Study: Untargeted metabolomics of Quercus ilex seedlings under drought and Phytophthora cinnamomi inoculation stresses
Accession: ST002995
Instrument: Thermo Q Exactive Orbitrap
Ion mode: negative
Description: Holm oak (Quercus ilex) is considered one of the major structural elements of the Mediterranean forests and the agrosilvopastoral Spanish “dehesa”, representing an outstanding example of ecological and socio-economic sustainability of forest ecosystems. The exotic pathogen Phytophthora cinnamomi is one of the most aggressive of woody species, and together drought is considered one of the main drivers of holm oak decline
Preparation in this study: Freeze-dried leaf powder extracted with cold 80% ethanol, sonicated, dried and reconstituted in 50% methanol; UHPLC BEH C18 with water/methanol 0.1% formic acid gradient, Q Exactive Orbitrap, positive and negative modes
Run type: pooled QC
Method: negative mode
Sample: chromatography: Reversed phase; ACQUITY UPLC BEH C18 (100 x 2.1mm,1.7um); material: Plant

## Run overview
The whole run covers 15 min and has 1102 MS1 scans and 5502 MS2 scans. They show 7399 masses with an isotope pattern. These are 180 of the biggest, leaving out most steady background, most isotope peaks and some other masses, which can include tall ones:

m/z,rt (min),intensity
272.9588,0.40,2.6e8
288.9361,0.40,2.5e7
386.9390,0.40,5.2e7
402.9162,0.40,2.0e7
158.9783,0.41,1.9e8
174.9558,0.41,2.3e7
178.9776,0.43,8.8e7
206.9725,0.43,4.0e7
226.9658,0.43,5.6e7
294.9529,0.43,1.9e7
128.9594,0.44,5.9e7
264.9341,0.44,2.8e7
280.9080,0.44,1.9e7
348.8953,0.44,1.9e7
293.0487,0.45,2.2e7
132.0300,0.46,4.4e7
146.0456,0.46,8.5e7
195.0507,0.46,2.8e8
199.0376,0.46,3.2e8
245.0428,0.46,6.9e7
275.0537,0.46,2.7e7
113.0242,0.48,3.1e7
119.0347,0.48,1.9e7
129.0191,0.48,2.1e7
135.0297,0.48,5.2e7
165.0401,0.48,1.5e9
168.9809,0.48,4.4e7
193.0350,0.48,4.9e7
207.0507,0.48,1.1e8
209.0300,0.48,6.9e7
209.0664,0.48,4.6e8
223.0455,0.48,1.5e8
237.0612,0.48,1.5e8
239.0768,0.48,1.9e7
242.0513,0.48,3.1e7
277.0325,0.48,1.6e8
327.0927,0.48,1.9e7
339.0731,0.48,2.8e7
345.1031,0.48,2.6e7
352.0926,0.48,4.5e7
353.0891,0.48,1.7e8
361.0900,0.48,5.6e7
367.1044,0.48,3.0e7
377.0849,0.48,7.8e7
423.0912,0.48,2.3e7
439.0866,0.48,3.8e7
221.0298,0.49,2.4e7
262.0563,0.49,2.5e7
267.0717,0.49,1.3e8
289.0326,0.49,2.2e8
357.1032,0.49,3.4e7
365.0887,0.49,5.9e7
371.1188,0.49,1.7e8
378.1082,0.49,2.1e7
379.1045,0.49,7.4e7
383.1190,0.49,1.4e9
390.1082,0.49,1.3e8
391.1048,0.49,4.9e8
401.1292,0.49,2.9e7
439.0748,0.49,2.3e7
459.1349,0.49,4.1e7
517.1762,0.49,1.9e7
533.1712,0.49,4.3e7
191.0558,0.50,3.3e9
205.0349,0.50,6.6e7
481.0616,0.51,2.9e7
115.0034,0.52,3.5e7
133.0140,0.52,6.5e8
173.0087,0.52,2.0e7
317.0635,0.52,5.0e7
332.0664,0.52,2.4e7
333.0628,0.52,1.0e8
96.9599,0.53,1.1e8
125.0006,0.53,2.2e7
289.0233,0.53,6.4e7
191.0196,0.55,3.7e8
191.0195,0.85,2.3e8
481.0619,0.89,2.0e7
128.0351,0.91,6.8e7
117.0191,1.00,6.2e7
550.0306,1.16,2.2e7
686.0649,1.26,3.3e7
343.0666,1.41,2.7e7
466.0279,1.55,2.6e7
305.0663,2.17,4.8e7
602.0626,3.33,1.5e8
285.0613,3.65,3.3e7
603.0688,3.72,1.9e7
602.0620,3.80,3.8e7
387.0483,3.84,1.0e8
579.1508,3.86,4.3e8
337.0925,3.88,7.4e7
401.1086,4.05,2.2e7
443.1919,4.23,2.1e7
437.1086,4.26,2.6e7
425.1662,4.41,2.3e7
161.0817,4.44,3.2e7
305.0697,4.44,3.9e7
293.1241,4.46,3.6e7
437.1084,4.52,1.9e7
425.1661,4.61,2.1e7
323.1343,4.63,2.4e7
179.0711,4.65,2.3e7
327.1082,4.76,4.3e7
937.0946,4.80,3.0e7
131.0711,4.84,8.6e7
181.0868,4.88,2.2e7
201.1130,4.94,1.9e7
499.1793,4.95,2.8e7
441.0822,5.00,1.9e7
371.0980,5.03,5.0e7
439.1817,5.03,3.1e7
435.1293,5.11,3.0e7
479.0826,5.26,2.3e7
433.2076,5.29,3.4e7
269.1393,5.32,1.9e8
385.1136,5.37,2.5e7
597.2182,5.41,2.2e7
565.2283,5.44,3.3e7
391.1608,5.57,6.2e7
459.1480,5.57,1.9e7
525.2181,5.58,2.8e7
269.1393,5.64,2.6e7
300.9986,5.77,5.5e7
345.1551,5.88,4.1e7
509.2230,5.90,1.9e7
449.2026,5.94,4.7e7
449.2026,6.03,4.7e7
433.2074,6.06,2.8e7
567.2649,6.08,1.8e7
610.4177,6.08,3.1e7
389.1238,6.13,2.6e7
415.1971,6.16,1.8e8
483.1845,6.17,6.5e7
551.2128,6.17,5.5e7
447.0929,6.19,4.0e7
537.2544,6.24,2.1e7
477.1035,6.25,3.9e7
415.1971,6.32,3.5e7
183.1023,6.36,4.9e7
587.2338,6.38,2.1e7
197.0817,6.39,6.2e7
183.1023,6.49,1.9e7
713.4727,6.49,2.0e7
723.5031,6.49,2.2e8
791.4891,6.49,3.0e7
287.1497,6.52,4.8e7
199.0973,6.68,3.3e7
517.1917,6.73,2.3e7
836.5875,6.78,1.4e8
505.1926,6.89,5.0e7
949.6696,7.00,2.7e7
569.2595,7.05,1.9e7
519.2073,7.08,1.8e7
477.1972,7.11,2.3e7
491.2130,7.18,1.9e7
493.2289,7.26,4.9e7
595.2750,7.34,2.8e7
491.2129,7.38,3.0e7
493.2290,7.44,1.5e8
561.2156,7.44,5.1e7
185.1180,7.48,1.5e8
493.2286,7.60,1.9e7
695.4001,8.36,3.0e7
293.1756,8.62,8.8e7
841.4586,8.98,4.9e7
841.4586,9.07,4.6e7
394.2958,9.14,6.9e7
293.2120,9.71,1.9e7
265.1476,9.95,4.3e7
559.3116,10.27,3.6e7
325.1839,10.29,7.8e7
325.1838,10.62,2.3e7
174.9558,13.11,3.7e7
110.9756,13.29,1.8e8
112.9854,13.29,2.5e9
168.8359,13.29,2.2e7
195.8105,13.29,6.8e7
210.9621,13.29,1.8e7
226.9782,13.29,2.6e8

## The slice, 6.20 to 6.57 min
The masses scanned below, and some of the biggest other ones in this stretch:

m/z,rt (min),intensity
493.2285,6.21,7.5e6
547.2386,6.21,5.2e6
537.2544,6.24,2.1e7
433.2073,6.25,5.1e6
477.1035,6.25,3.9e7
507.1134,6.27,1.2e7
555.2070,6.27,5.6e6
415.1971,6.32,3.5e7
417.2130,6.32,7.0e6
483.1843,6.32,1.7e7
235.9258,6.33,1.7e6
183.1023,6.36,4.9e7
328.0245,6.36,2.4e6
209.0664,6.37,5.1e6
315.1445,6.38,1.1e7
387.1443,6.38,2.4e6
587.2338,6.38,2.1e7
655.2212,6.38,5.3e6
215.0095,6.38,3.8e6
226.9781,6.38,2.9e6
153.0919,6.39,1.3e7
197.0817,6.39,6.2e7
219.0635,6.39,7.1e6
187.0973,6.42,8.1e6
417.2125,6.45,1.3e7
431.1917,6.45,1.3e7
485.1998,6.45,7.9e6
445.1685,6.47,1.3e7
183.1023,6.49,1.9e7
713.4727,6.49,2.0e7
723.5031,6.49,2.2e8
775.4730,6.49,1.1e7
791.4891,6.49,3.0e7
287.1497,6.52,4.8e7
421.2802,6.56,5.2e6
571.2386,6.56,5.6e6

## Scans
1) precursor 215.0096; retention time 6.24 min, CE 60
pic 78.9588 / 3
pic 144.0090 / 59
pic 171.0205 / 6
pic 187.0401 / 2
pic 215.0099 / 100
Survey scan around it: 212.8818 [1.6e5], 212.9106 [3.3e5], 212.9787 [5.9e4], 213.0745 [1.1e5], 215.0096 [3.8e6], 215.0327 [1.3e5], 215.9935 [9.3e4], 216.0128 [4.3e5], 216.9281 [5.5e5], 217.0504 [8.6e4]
Likely formula C10H4N2O4 ([M-H]-, ion C10H3N2O4-). Confidence 0.99.
Structure candidates for C10H4N2O4 [M-H]-, most likely first: pyrrolo[3,4-f]isoindole-1,3,5,7-tetrone, O=c1[nH]c(=O)c2cc3c(=O)[nH]c(=O)c3cc12 (0.49); pyrrolo[3,4-e]isoindole-1,3,6,8-tetrone, O=c1[nH]c(=O)c2c1ccc1c(=O)[nH]c(=O)c12 (0.11); 3,5-diiminofuro[3,4-f][2]benzofuran-1,7-dione, N=c1oc(=O)c2cc3c(=O)oc(=N)c3cc12 (0.04); something else (0.36)

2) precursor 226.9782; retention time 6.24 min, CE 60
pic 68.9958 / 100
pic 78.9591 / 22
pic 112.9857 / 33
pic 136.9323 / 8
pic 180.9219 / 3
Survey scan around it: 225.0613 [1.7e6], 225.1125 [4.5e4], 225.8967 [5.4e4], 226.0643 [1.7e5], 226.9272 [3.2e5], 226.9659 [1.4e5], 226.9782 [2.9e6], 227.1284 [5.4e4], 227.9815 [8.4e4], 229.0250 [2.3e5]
Ion formula C4HF6O4-; adduct and structure open. Confidence 0.98. Likely class: Carboxylic acids and derivatives.
Fragment ions: m/z 68.9958 CF3-; m/z 112.9857 C2F3O2-

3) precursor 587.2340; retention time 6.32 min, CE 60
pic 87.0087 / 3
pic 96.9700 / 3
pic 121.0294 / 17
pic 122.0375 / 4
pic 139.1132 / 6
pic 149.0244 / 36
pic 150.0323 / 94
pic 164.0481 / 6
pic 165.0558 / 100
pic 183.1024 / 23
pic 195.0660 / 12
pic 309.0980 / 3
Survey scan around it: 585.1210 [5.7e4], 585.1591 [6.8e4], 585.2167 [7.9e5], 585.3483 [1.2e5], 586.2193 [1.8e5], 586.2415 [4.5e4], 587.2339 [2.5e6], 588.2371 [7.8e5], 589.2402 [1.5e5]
Ion formula C27H39O14-; adduct and structure open. Confidence 1.00.
Fragment ions: m/z 121.0294 C7H5O2-; m/z 139.1132 C9H15O-; m/z 149.0244 C8H5O3-; m/z 150.0323 C8H6O3-•; m/z 165.0558 C9H9O3-; m/z 183.1024 C10H15O3-; m/z 195.0660 C10H11O4-

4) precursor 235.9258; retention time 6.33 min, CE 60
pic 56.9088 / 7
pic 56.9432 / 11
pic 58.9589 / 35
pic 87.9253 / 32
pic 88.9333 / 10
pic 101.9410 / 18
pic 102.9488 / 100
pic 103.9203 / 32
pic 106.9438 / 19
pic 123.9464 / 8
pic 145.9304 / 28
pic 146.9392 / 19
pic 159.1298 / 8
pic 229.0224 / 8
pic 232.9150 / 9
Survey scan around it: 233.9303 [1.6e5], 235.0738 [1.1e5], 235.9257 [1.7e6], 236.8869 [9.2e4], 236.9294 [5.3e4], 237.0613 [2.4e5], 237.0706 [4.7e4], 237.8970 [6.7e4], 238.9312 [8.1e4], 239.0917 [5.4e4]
Reads as inorganic or metal-containing ion. Confidence 0.80.

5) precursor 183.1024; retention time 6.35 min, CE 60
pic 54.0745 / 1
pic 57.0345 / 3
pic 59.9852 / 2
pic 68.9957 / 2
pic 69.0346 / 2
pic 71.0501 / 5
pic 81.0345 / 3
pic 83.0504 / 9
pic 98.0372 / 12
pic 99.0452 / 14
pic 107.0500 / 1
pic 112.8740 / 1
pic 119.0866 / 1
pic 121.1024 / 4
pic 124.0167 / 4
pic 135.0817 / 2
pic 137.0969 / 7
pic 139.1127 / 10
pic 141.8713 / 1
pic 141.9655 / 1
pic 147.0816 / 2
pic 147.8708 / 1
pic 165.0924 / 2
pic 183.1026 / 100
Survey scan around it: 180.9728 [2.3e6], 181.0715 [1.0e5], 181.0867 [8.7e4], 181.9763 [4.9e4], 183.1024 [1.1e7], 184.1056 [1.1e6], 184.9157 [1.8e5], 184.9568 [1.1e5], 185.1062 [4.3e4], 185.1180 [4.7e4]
Ion formula C10H15O3-; adduct and structure open. Confidence 1.00.
Fragment ions: m/z 57.0345 C3H5O-; m/z 69.0346 C4H5O-; m/z 71.0501 C4H7O-; m/z 81.0345 C5H5O-; m/z 83.0504 C5H7O-; m/z 99.0452 C5H7O2- (loss of C5H8O); m/z 107.0500 C7H7O- (loss of C3H8O2); m/z 119.0866 C9H11- (loss of CH2O2 + H2O); m/z 121.1024 C9H13- (loss of CH2O3); m/z 135.0817 C9H11O- (loss of CH4O2); m/z 137.0969 C9H13O- (loss of CH2O2); m/z 139.1127 C9H15O- (loss of CO2); m/z 147.0816 C10H11O- (loss of 2 H2O); m/z 165.0924 C10H13O2- (loss of H2O); m/z 183.1026 C10H15O3- (precursor)

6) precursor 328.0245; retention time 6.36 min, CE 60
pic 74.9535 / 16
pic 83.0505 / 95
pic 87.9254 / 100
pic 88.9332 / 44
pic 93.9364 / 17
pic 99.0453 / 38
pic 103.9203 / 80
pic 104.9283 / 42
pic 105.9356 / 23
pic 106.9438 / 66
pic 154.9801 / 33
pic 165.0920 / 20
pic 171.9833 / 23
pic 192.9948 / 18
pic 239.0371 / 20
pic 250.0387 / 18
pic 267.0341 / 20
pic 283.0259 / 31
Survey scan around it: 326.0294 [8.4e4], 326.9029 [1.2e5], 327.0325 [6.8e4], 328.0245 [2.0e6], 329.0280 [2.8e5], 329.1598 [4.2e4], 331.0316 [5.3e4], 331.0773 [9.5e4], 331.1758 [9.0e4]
Reads as inorganic or metal-containing ion. Confidence 0.80.

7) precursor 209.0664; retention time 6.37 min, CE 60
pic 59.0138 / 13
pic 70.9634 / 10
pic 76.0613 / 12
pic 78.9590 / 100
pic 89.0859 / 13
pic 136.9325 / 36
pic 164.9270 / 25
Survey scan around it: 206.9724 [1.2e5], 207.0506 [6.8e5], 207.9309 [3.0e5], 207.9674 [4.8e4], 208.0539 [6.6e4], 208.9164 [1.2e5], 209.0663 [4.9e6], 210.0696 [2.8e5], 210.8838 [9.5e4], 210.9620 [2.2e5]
Ion formula probably C7H13O7-. Some main peaks are unassigned, so the spectrum may be mixed.

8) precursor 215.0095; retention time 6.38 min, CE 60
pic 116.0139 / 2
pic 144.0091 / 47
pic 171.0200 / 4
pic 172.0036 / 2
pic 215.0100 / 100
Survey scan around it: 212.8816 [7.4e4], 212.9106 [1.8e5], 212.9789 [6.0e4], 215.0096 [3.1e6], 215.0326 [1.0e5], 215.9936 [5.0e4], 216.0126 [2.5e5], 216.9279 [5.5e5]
Likely formula C10H4N2O4 ([M-H]-, ion C10H3N2O4-). Confidence 0.99.
Structure candidates for C10H4N2O4 [M-H]-, most likely first: pyrrolo[3,4-f]isoindole-1,3,5,7-tetrone, O=c1[nH]c(=O)c2cc3c(=O)[nH]c(=O)c3cc12 (0.49); pyrrolo[3,4-e]isoindole-1,3,6,8-tetrone, O=c1[nH]c(=O)c2c1ccc1c(=O)[nH]c(=O)c12 (0.11); 3,5-diiminofuro[3,4-f][2]benzofuran-1,7-dione, N=c1oc(=O)c2cc3c(=O)oc(=N)c3cc12 (0.04); something else (0.36)

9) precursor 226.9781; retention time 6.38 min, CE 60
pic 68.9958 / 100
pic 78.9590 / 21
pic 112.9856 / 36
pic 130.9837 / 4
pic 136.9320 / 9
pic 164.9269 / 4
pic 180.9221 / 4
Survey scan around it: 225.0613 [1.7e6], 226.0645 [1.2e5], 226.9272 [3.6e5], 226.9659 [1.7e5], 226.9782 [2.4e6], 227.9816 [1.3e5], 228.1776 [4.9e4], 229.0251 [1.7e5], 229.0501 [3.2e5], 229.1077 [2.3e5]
Ion formula C4HF6O4-; adduct and structure open. Confidence 0.98. Likely class: Carboxylic acids and derivatives.
Fragment ions: m/z 68.9958 CF3-; m/z 112.9856 C2F3O2-

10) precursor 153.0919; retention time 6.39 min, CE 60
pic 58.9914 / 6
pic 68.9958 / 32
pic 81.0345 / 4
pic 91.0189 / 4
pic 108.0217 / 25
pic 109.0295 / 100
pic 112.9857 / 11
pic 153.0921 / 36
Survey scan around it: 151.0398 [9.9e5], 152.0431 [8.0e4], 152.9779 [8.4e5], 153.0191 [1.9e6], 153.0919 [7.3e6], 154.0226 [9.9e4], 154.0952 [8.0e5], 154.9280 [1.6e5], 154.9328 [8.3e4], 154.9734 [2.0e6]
Likely formula C9H14O2 ([M-H]-, ion C9H13O2-). Confidence 0.86.
Fragment ions: m/z 81.0345 C5H5O- (loss of C4H8O); m/z 109.0295 C6H5O2- (loss of C3H8); m/z 153.0921 C9H13O2- (precursor)

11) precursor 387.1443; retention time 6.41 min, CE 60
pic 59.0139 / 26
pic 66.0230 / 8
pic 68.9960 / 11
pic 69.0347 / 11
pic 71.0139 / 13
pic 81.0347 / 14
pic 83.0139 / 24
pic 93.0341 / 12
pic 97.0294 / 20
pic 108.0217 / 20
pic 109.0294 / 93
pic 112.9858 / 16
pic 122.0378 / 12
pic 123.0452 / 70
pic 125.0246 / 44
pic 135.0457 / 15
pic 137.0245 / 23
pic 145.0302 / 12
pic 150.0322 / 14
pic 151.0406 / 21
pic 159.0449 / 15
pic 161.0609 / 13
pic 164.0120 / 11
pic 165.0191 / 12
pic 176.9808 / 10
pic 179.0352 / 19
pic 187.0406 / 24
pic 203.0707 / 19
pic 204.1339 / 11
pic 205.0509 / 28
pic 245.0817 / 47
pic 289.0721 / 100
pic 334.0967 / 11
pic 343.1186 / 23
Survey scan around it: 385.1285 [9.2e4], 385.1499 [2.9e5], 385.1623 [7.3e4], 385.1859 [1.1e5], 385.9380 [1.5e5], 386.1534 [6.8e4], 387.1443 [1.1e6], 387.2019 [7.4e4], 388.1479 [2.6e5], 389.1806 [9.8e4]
Likely formula C21H24O7 ([M-H]-, ion C21H23O7-). Confidence 0.95. Likely class: Flavonoids.
Fragment ions: m/z 59.0139 C2H3O2-; m/z 69.0347 C4H5O-; m/z 71.0139 C3H3O2-; m/z 81.0347 C5H5O-; m/z 83.0139 C4H3O2-; m/z 93.0341 C6H5O-; m/z 97.0294 C5H5O2-; m/z 108.0217 C6H4O2-•; m/z 109.0294 C6H5O2-; m/z 122.0378 C7H6O2-•; m/z 123.0452 C7H7O2-; m/z 125.0246 C6H5O3-; m/z 135.0457 C8H7O2-; m/z 137.0245 C7H5O3-; m/z 145.0302 C9H5O2-; m/z 150.0322 C8H6O3-•; m/z 151.0406 C8H7O3-; m/z 159.0449 C10H7O2-; m/z 161.0609 C10H9O2-; m/z 165.0191 C8H5O4-; m/z 179.0352 C9H7O4-; m/z 187.0406 C11H7O3-; m/z 203.0707 C12H11O3-; m/z 205.0509 C11H9O4-; m/z 245.0817 C14H13O4-; m/z 289.0721 C15H13O6- (loss of C6H10O); m/z 343.1186 C19H19O6- (loss of C2H4O)

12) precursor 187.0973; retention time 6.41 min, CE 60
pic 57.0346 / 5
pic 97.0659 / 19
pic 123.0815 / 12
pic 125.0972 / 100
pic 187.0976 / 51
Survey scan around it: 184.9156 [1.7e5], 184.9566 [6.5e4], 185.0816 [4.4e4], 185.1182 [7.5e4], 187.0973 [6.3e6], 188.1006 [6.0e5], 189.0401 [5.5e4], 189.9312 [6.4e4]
Putatively Azelaic acid (C9H16O4, [M-H]-): O=C(O)CCCCCCCC(=O)O In shorthand, FA 9:1;O2. Class: Fatty Acyls.
Fragment ions: m/z 57.0346 C3H5O-; m/z 97.0659 C6H9O- (loss of C3H6O3); m/z 123.0815 C8H11O- (loss of CH2O2 + H2O); m/z 125.0972 C8H13O- (loss of CH2O3); m/z 187.0976 C9H15O4- (precursor)

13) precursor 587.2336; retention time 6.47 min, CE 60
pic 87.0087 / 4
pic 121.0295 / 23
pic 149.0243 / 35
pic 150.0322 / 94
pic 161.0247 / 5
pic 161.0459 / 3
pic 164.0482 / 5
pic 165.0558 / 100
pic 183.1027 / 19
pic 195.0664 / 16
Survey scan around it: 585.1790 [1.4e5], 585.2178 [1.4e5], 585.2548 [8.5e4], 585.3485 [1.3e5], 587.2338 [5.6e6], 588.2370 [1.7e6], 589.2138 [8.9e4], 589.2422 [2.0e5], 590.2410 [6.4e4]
Ion formula C27H39O14-; adduct and structure open. Confidence 1.00.
Fragment ions: m/z 87.0087 C3H3O3-; m/z 121.0295 C7H5O2-; m/z 149.0243 C8H5O3-; m/z 150.0322 C8H6O3-•; m/z 161.0247 C9H5O3-; m/z 165.0558 C9H9O3-; m/z 183.1027 C10H15O3-; m/z 195.0664 C10H11O4-

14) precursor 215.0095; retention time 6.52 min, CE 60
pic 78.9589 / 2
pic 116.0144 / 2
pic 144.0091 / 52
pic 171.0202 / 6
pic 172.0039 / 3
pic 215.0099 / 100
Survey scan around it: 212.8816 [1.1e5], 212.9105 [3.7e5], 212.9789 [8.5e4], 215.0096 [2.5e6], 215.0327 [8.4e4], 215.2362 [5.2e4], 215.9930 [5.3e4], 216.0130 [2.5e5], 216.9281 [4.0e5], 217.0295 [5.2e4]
Likely formula C10H4N2O4 ([M-H]-, ion C10H3N2O4-). Confidence 0.99.
Structure candidates for C10H4N2O4 [M-H]-, most likely first: pyrrolo[3,4-f]isoindole-1,3,5,7-tetrone, O=c1[nH]c(=O)c2cc3c(=O)[nH]c(=O)c3cc12 (0.49); pyrrolo[3,4-e]isoindole-1,3,6,8-tetrone, O=c1[nH]c(=O)c2c1ccc1c(=O)[nH]c(=O)c12 (0.11); 3,5-diiminofuro[3,4-f][2]benzofuran-1,7-dione, N=c1oc(=O)c2cc3c(=O)oc(=N)c3cc12 (0.04); something else (0.36)

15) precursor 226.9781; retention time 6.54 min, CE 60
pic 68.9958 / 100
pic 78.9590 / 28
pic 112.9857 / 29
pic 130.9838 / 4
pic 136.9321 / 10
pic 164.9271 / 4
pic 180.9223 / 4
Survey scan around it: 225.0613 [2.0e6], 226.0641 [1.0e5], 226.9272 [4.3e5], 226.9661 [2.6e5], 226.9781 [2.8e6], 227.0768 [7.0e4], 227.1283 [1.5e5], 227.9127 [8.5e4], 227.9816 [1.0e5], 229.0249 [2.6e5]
Ion formula C4HF6O4-; adduct and structure open. Confidence 0.98. Likely class: Carboxylic acids and derivatives.
Fragment ions: m/z 68.9958 CF3-; m/z 112.9857 C2F3O2-

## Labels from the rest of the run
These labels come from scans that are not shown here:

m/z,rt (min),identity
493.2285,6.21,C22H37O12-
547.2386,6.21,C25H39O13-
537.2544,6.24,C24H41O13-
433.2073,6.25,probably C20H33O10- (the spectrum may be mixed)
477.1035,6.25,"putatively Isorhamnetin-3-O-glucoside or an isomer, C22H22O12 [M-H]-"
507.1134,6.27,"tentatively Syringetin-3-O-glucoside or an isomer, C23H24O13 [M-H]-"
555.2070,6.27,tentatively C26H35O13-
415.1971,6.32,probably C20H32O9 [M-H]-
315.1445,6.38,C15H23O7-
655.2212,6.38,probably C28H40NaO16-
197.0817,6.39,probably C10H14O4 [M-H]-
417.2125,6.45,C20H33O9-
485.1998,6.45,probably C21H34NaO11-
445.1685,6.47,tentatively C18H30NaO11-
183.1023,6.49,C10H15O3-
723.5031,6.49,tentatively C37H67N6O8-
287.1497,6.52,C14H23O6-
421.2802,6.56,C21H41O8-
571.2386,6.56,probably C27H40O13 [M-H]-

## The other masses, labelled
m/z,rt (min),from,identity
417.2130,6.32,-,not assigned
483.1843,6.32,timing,probably [M-H+HCOONa]- of the molecule that gives 415.1971 (C20H32O9)
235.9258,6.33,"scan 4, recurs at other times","probably an inorganic or metal-containing ion (perhaps background, or a peak's tail)"
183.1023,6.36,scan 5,C10H15O3-
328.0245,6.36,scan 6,probably an inorganic or metal-containing ion
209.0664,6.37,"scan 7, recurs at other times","tentatively C7H13O7- (the spectrum may be mixed) (perhaps background, or a peak's tail)"
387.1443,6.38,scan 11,probably C21H24O7 [M-H]-
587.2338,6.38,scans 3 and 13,C27H39O14-
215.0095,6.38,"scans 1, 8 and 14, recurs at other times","probably C10H4N2O4 [M-H]- (perhaps background, or a peak's tail)"
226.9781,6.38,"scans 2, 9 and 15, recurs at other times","C4HF6O4- (perhaps background, or a peak's tail)"
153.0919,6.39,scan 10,probably C9H14O2 [M-H]-
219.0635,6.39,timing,probably [M+Na-2H]- of the molecule that gives 197.0817 (C10H14O4)
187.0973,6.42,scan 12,"putatively Azelaic acid, C9H16O4 [M-H]-"
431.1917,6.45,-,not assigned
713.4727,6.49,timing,probably [M+Cl]- of the molecule that gives 723.5031 (tentatively C36H66N6O6)
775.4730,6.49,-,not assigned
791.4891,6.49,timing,probably [M+HCOO+HCOONa]- of the molecule that gives 723.5031 (tentatively C36H66N6O6)

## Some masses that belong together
- At 6.32 min, 2 masses probably come from one molecule, C20H32O9: 415.1971 [M-H]- and 483.1843 [M-H+HCOONa]-.
- At 6.39 min, 2 masses probably come from one molecule, C10H14O4: 197.0817 [M-H]- and 219.0635 [M+Na-2H]-.
- At 6.49 min, 3 masses probably come from one molecule, C36H66N6O6: 723.5031 [M+HCOO]-, 713.4727 [M+Cl]- and 791.4891 [M+HCOO+HCOONa]-.